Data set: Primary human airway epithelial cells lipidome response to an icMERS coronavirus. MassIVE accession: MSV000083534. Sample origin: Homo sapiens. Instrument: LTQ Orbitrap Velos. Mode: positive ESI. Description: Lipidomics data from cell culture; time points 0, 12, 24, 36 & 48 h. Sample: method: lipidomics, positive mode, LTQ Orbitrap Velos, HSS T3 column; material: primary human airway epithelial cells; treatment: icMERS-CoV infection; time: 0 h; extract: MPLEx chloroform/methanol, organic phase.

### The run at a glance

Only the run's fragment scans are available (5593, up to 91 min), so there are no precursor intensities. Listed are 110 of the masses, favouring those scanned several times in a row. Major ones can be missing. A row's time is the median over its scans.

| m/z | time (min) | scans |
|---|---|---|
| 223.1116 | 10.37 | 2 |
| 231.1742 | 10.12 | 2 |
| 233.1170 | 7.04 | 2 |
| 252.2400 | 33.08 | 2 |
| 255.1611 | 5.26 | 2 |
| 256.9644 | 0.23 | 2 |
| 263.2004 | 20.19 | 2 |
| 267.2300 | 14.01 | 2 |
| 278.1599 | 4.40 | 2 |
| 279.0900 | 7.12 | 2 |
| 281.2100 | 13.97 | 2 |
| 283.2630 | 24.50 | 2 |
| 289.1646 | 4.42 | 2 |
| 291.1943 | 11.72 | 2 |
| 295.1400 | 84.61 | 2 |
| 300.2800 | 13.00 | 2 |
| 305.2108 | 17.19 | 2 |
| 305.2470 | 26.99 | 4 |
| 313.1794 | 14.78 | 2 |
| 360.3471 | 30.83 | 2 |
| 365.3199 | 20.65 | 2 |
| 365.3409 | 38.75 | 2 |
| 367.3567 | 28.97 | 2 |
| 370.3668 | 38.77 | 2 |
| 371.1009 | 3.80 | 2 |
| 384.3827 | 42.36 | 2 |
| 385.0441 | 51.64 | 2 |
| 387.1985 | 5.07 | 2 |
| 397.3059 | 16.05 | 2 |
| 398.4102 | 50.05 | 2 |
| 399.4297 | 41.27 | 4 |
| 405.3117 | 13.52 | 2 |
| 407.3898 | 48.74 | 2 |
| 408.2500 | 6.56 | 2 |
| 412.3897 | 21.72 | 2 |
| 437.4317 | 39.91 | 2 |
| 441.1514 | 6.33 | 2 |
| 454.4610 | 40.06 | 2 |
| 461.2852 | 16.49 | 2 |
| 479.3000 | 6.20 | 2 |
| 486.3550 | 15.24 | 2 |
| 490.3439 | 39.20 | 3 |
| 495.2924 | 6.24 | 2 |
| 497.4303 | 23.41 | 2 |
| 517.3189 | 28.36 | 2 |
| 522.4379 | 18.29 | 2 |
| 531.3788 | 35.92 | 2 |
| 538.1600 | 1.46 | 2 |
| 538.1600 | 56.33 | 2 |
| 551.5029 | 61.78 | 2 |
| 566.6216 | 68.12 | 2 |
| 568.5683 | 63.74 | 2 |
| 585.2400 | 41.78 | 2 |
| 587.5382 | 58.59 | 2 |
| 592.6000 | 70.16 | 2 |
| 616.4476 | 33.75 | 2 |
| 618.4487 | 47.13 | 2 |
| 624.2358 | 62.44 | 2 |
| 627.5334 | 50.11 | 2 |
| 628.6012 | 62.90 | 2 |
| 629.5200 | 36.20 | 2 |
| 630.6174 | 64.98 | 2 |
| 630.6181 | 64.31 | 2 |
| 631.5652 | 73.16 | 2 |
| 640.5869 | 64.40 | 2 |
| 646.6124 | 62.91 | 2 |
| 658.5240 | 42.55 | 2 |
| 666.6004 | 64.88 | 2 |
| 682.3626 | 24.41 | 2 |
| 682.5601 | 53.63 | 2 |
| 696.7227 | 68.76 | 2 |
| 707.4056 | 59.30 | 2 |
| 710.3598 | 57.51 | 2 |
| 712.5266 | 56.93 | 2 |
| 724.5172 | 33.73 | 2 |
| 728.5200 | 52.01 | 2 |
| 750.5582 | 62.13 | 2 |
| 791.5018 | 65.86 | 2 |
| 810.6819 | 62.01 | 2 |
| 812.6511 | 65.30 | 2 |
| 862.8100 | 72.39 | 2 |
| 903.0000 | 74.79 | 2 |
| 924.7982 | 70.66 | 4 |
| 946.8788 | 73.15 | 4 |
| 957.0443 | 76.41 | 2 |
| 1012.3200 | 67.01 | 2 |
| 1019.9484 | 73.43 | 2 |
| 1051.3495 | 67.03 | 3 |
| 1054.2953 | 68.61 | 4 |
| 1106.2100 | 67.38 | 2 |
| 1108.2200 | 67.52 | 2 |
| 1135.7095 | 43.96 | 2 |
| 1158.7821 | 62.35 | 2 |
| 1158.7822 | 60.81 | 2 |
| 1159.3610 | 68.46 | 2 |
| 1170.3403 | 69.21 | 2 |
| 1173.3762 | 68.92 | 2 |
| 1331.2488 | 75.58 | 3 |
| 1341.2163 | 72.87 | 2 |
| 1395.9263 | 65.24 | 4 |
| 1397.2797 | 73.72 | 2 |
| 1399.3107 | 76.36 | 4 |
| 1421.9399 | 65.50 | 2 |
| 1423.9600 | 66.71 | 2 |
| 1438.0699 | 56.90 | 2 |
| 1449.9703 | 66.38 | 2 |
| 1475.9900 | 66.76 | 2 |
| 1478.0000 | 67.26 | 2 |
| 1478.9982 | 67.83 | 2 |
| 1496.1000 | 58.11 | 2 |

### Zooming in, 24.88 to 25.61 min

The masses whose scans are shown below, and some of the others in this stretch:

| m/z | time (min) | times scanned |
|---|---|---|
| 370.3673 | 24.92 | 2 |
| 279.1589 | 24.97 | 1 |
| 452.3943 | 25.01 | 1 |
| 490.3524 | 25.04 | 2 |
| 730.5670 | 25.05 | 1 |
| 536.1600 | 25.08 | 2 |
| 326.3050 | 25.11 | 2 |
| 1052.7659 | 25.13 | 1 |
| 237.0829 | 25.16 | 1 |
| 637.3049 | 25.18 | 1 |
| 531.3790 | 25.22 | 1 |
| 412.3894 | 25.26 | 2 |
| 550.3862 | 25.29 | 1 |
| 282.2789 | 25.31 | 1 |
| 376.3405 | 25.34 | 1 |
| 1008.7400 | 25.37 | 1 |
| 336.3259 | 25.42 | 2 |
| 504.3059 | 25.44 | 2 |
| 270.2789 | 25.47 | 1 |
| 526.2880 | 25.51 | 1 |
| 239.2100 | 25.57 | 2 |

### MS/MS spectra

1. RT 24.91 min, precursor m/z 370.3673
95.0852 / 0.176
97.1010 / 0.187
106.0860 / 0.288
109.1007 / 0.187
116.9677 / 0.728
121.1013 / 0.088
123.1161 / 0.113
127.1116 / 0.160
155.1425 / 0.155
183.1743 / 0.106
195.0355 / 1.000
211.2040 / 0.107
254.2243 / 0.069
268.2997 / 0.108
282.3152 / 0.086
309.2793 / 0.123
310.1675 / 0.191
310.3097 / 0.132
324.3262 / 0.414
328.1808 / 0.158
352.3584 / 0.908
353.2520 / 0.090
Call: Ion formula probably C23H48NO2+.
Assigned peaks:
352.3584: C23H46NO+ (H2O lost)
324.3262: C21H42NO+ (C2H6O lost)
310.3097: C20H40NO+ (C3H8O lost)
282.3152: C19H40N+ (C4H8O2 lost)
268.2997: C18H38N+
183.1743: C12H23O+
155.1425: C10H19O+
127.1116: C8H15O+
123.1161: C9H15+
121.1013: C9H13+
109.1007: C8H13+
106.0860: C4H12NO2+
97.1010: C7H13+
95.0852: C7H11+

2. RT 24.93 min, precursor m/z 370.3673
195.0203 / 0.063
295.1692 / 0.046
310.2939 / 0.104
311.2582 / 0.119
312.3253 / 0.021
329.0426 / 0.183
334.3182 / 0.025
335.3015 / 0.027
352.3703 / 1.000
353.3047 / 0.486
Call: Ion formula probably C23H48NO2+. Some main peaks are unassigned, so the spectrum may be mixed.

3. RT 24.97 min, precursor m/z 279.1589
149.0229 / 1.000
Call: C16H23O4+; most likely C16H22O4 as [M+H]+. No structure assigned. Likely class: Benzene and substituted derivatives.
Assigned peaks:
149.0229: C8H5O3+

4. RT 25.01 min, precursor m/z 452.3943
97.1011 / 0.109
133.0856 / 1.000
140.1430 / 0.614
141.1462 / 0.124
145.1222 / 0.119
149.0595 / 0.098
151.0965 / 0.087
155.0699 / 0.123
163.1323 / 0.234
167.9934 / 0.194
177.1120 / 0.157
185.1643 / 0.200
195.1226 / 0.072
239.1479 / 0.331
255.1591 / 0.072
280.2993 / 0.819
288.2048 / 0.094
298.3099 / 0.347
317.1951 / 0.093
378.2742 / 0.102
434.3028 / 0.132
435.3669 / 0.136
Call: Ion formula probably C24H54NO6+.
Assigned peaks:
435.3669: C24H51O6+ (NH3 lost)
239.1479: C10H23O6+
195.1226: C8H19O5+
163.1323: C8H19O3+
155.0699: C8H11O3+
151.0965: C6H15O4+
145.1222: C8H17O2+
97.1011: C7H13+

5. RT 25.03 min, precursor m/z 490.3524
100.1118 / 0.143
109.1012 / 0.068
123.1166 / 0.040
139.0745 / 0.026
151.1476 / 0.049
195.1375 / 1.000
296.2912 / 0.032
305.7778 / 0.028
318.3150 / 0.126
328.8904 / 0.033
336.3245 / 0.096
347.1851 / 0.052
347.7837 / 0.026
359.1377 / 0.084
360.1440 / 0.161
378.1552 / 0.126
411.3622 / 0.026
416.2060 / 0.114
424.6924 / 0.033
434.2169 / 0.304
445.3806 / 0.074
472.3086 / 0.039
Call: Fragments with one fitting formula: 109.1012 C8H13+, 100.1118 C6H14N+. Formula: undetermined. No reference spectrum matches.

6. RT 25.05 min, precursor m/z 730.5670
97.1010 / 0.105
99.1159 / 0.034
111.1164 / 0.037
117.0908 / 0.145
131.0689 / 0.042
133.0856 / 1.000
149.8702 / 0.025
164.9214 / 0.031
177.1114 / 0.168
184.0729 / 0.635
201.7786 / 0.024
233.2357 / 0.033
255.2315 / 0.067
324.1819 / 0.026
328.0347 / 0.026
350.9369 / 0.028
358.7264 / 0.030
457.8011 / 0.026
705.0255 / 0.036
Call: Fragments with one fitting formula: 117.0908 C6H13O2+, 97.1010 C7H13+. Formula: undetermined. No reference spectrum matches.

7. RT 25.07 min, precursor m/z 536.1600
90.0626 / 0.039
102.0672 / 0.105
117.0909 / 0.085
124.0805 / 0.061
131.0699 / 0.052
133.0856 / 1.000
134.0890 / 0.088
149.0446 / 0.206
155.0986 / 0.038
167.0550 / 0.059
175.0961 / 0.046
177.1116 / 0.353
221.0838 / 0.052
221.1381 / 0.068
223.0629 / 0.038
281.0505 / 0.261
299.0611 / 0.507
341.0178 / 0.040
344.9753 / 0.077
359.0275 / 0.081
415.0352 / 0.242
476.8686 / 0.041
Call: Fragments with one fitting formula: 133.0856 C6H13O3+, 117.0909 C6H13O2+. Commonly read as 133.0856 (polyethylene glycol unit), though other structures fit. Formula: undetermined. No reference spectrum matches.

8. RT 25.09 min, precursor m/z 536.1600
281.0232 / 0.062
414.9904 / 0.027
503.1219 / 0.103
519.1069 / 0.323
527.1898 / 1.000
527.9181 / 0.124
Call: Likely siloxane background ion. This scan alone may not settle the call.

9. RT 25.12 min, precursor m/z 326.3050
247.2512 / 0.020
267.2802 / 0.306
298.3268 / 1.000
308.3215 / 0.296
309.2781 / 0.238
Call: Ion formula probably C20H40NO2+. Some main peaks are unassigned, so the spectrum may be mixed.

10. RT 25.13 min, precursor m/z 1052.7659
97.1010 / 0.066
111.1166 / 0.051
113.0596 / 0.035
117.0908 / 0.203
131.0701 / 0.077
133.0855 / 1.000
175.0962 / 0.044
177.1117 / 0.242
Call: C52H110NO19+; most likely C52H106O19 as [M+NH4]+. No structure assigned.
Ranked candidates for C52H106O19 [M+NH4]+:
CCCCCCCCCCCCCCCCOCCOCCOCCOCCOCCOCCOCCOCCOCCOCCOCCOCCOCCOCCOCCOCCOCCOCCO: 0.45
something else: 0.55
Assigned peaks:
177.1117: C8H17O4+
175.0962: C8H15O4+
133.0855: C6H13O3+
131.0701: C6H11O3+
117.0908: C6H13O2+
111.1166: C8H15+
97.1010: C7H13+

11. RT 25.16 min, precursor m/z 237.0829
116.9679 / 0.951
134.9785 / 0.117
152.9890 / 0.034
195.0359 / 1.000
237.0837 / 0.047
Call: Likely inorganic or metal-containing ion.

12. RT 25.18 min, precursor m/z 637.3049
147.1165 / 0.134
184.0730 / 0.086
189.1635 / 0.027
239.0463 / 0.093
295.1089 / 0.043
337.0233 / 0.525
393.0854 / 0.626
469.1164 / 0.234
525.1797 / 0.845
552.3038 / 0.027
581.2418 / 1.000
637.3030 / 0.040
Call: Ion formula probably C33H51O8P2+.
Ranked candidates for C33H50O8P2 [M+H]+:
CC(C)(C)c1ccc(OP2(=O)OCC3(CO2)COP(=O)(Oc2ccc(C(C)(C)C)cc2C(C)(C)C)OC3)c(C(C)(C)C)c1: 0.28
something else: 0.72
Assigned peaks:
637.3030: C33H51O8P2+ (precursor)
581.2418: C29H43O8P2+ (C4H8 lost)
525.1797: C25H35O8P2+
469.1164: C21H27O8P2+
393.0854: C15H23O8P2+
337.0233: C11H15O8P2+
295.1089: C15H20O4P+
239.0463: C11H12O4P+
147.1165: C11H15+

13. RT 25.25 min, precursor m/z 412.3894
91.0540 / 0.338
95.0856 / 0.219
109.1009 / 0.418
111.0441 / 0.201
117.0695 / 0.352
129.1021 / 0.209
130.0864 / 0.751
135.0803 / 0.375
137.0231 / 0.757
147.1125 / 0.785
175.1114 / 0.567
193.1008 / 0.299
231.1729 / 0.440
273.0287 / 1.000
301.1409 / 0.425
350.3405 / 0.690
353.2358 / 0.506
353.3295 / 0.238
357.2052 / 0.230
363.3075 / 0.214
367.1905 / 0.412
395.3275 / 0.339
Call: Fragments with one fitting formula: 147.1125 C6H15N2O2+, 135.0803 C9H11O+, 130.0864 C6H12NO2+, 129.1021 C6H13N2O+, 117.0695 C9H9+, 111.0441 C6H7O2+, 109.1009 C8H13+, 95.0856 C7H11+, 91.0540 C7H7+. Commonly read as 91.0540 (benzyl or tropylium), though other structures fit. Formula: undetermined. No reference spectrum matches.

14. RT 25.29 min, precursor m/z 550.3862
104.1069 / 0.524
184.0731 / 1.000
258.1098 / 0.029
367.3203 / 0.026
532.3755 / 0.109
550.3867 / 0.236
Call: lysophosphatidylcholine; LPC 20:1; C28H56NO7P; [M+H]+. Double-bond position and branching are not determined.
Assigned peaks:
550.3867: C28H57NO7P+ (precursor)
532.3755: C28H55NO6P+ (H2O lost)
184.0731: C5H15NO4P+
104.1069: C5H14NO+

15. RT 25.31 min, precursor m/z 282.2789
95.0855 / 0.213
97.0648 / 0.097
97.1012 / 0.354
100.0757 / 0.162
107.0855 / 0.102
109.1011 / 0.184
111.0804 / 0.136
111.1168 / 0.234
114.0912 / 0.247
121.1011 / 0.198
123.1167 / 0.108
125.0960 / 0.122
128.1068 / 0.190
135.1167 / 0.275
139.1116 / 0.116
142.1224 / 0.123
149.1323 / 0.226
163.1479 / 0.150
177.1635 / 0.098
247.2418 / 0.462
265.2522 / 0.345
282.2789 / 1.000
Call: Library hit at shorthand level: FA 18:1 amide | C18H35NO | [M+H]+. The chain is known only by its carbons and double bonds.
Assigned peaks:
282.2789: C18H36NO+ (precursor)
265.2522: C18H33O+ (NH3 lost)
247.2418: C18H31+ (H2O + NH3 lost)
149.1323: C11H17+
142.1224: C8H16NO+
139.1116: C9H15O+
135.1167: C10H15+
128.1068: C7H14NO+
125.0960: C8H13O+
123.1167: C9H15+
121.1011: C9H13+
114.0912: C6H12NO+
111.1168: C8H15+
111.0804: C7H11O+
109.1011: C8H13+
107.0855: C8H11+
100.0757: C5H10NO+
97.1012: C7H13+
97.0648: C6H9O+
95.0855: C7H11+

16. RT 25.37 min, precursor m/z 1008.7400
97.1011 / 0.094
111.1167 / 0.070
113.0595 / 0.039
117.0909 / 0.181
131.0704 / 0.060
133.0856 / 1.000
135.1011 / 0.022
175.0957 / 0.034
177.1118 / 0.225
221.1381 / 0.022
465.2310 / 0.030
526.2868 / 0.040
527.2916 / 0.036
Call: [M+NH4]+ of C50H102O18; a weak lead is CCCCCCCCCCCCCCCCOCCOCCOCCOCCOCCOCCOCCOCCOCCOCCOCCOCCOCCOCCOCCOCCOCCO or something close to it.
Assigned peaks:
177.1118: C8H17O4+
133.0856: C6H13O3+
131.0704: C6H11O3+
117.0909: C6H13O2+
111.1167: C8H15+
97.1011: C7H13+

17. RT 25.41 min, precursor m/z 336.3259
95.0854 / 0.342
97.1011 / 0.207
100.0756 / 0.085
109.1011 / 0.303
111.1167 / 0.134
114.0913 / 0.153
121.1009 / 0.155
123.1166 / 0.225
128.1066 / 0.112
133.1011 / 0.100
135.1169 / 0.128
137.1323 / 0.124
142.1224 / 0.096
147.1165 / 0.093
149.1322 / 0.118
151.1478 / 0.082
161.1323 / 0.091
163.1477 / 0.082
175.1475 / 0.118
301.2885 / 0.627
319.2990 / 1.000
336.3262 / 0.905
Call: Tentatively the lipid FA 22:2 amide (C22H41NO, [M+H]+).
Assigned peaks:
336.3262: C22H42NO+ (precursor)
319.2990: C22H39O+ (NH3 lost)
301.2885: C22H37+ (H2O + NH3 lost)
175.1475: C13H19+
163.1477: C12H19+
161.1323: C12H17+
151.1478: C11H19+
149.1322: C11H17+
147.1165: C11H15+
142.1224: C8H16NO+
137.1323: C10H17+
135.1169: C10H15+
133.1011: C10H13+
128.1066: C7H14NO+
123.1166: C9H15+
121.1009: C9H13+
114.0913: C6H12NO+
111.1167: C8H15+
109.1011: C8H13+
100.0756: C5H10NO+
97.1011: C7H13+
95.0854: C7H11+

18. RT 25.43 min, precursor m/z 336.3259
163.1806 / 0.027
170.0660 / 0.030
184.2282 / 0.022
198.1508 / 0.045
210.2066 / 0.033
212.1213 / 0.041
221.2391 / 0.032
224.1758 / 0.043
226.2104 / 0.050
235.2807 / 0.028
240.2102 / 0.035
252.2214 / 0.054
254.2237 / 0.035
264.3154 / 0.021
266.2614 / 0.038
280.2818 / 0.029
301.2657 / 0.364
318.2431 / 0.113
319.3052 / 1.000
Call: The ion is C22H42NO+. This scan alone may not settle the call. Some main peaks are unassigned, so the spectrum may be mixed.

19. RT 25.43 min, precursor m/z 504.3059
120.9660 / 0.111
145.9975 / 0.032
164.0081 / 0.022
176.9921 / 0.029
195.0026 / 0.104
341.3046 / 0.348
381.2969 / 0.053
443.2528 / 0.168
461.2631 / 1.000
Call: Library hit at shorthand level: LPE 18:0 | C23H48NO7P | [M+Na]+.
Assigned peaks:
461.2631: C21H43NaO7P+ (C2H5N lost)
443.2528: C21H41NaO6P+ (C2H7NO lost)
381.2969: C21H42NaO4+
341.3046: C21H41O3+
195.0026: C3H9NaO6P+
176.9921: C3H7NaO5P+
164.0081: C2H8NNaO4P+
145.9975: C2H6NNaO3P+

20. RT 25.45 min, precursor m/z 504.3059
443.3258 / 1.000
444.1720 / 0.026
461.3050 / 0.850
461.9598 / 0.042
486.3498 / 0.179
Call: The ion is C23H48NNaO7P+. This scan alone may not settle the call. Some main peaks are unassigned, so the spectrum may be mixed.

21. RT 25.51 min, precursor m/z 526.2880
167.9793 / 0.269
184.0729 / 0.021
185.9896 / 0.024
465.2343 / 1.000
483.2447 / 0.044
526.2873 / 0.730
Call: Elutes with scan 19, and together they fit one molecule, C23H48NO7P, as [M+Na]+ there and [M+2Na-H]+ here. From this scan alone: Candidate ion formulas, none certain: C27H41N3NaO6+ 0.10. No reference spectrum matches.

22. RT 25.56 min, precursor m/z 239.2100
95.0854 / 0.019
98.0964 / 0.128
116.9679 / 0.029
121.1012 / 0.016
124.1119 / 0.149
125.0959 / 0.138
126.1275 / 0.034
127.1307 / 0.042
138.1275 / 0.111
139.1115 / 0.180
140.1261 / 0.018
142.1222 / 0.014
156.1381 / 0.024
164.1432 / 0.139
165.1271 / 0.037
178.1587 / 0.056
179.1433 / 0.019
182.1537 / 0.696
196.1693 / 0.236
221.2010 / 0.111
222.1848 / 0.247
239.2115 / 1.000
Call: C14H27N2O+; most likely C14H26N2O as [M+H]+. No structure assigned.
Assigned peaks:
239.2115: C14H27N2O+ (precursor)
222.1848: C14H24NO+ (NH3 lost)
221.2010: C14H25N2+ (H2O lost)
196.1693: C12H22NO+ (C2H5N lost)
182.1537: C11H20NO+ (C3H7N lost)
178.1587: C12H20N+ (C2H7NO lost)
165.1271: C11H17O+ (C3H10N2 lost)
164.1432: C11H18N+ (C3H9NO lost)
139.1115: C9H15O+
138.1275: C9H16N+
126.1275: C8H16N+
125.0959: C8H13O+
124.1119: C8H14N+
98.0964: C6H12N+

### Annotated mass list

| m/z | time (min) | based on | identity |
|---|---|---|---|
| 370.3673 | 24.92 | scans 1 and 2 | tentatively C23H48NO2+ |
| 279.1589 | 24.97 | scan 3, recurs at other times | probably C16H22O4 [M+H]+ (perhaps background, or a peak's tail) |
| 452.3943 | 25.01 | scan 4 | tentatively C24H54NO6+ |
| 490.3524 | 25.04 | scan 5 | unassigned |
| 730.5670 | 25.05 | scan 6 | unassigned |
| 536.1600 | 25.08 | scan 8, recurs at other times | probably a siloxane background ion (perhaps background, or a peak's tail) |
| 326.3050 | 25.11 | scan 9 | tentatively C20H40NO2+ (the spectrum may be mixed) |
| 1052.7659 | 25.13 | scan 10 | probably C52H106O19 [M+NH4]+ |
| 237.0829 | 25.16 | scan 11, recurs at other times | probably an inorganic or metal-containing ion (perhaps background, or a peak's tail) |
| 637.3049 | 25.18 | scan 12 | tentatively C33H51O8P2+ |
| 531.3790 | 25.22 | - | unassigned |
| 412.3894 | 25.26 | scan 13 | unassigned |
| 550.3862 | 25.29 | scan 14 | LPC 20:1, C28H56NO7P [M+H]+ |
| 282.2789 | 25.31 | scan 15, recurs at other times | putatively FA 18:1 amide, C18H35NO [M+H]+, usually a lab contaminant (perhaps background, or a peak's tail) |
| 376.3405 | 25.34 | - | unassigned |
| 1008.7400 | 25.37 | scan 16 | tentatively CCCCCCCCCCCCCCCCOCCOCCOCCOCCOCCOCCOCCOCCOCCOCCOCCOCCOCCOCCOCCOCCOCCO or an isomer, C50H102O18 [M+NH4]+, usually a lab contaminant |
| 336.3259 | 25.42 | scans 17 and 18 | tentatively FA 22:2 amide, C22H41NO [M+H]+, usually a lab contaminant |
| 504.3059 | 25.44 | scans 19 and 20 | putatively LPE 18:0, C23H48NO7P [M+Na]+ |
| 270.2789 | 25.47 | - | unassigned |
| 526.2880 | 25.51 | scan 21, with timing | probably [M+2Na-H]+ of the molecule that gives 504.3059 (putatively LPE 18:0) |
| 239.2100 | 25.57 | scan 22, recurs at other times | probably C14H26N2O [M+H]+ (perhaps background, or a peak's tail) |

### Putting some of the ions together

- At 25.44 min, 2 masses probably come from one molecule, putatively LPE 18:0 (C23H48NO7P): 504.3059 [M+Na]+ and 526.2880 [M+2Na-H]+.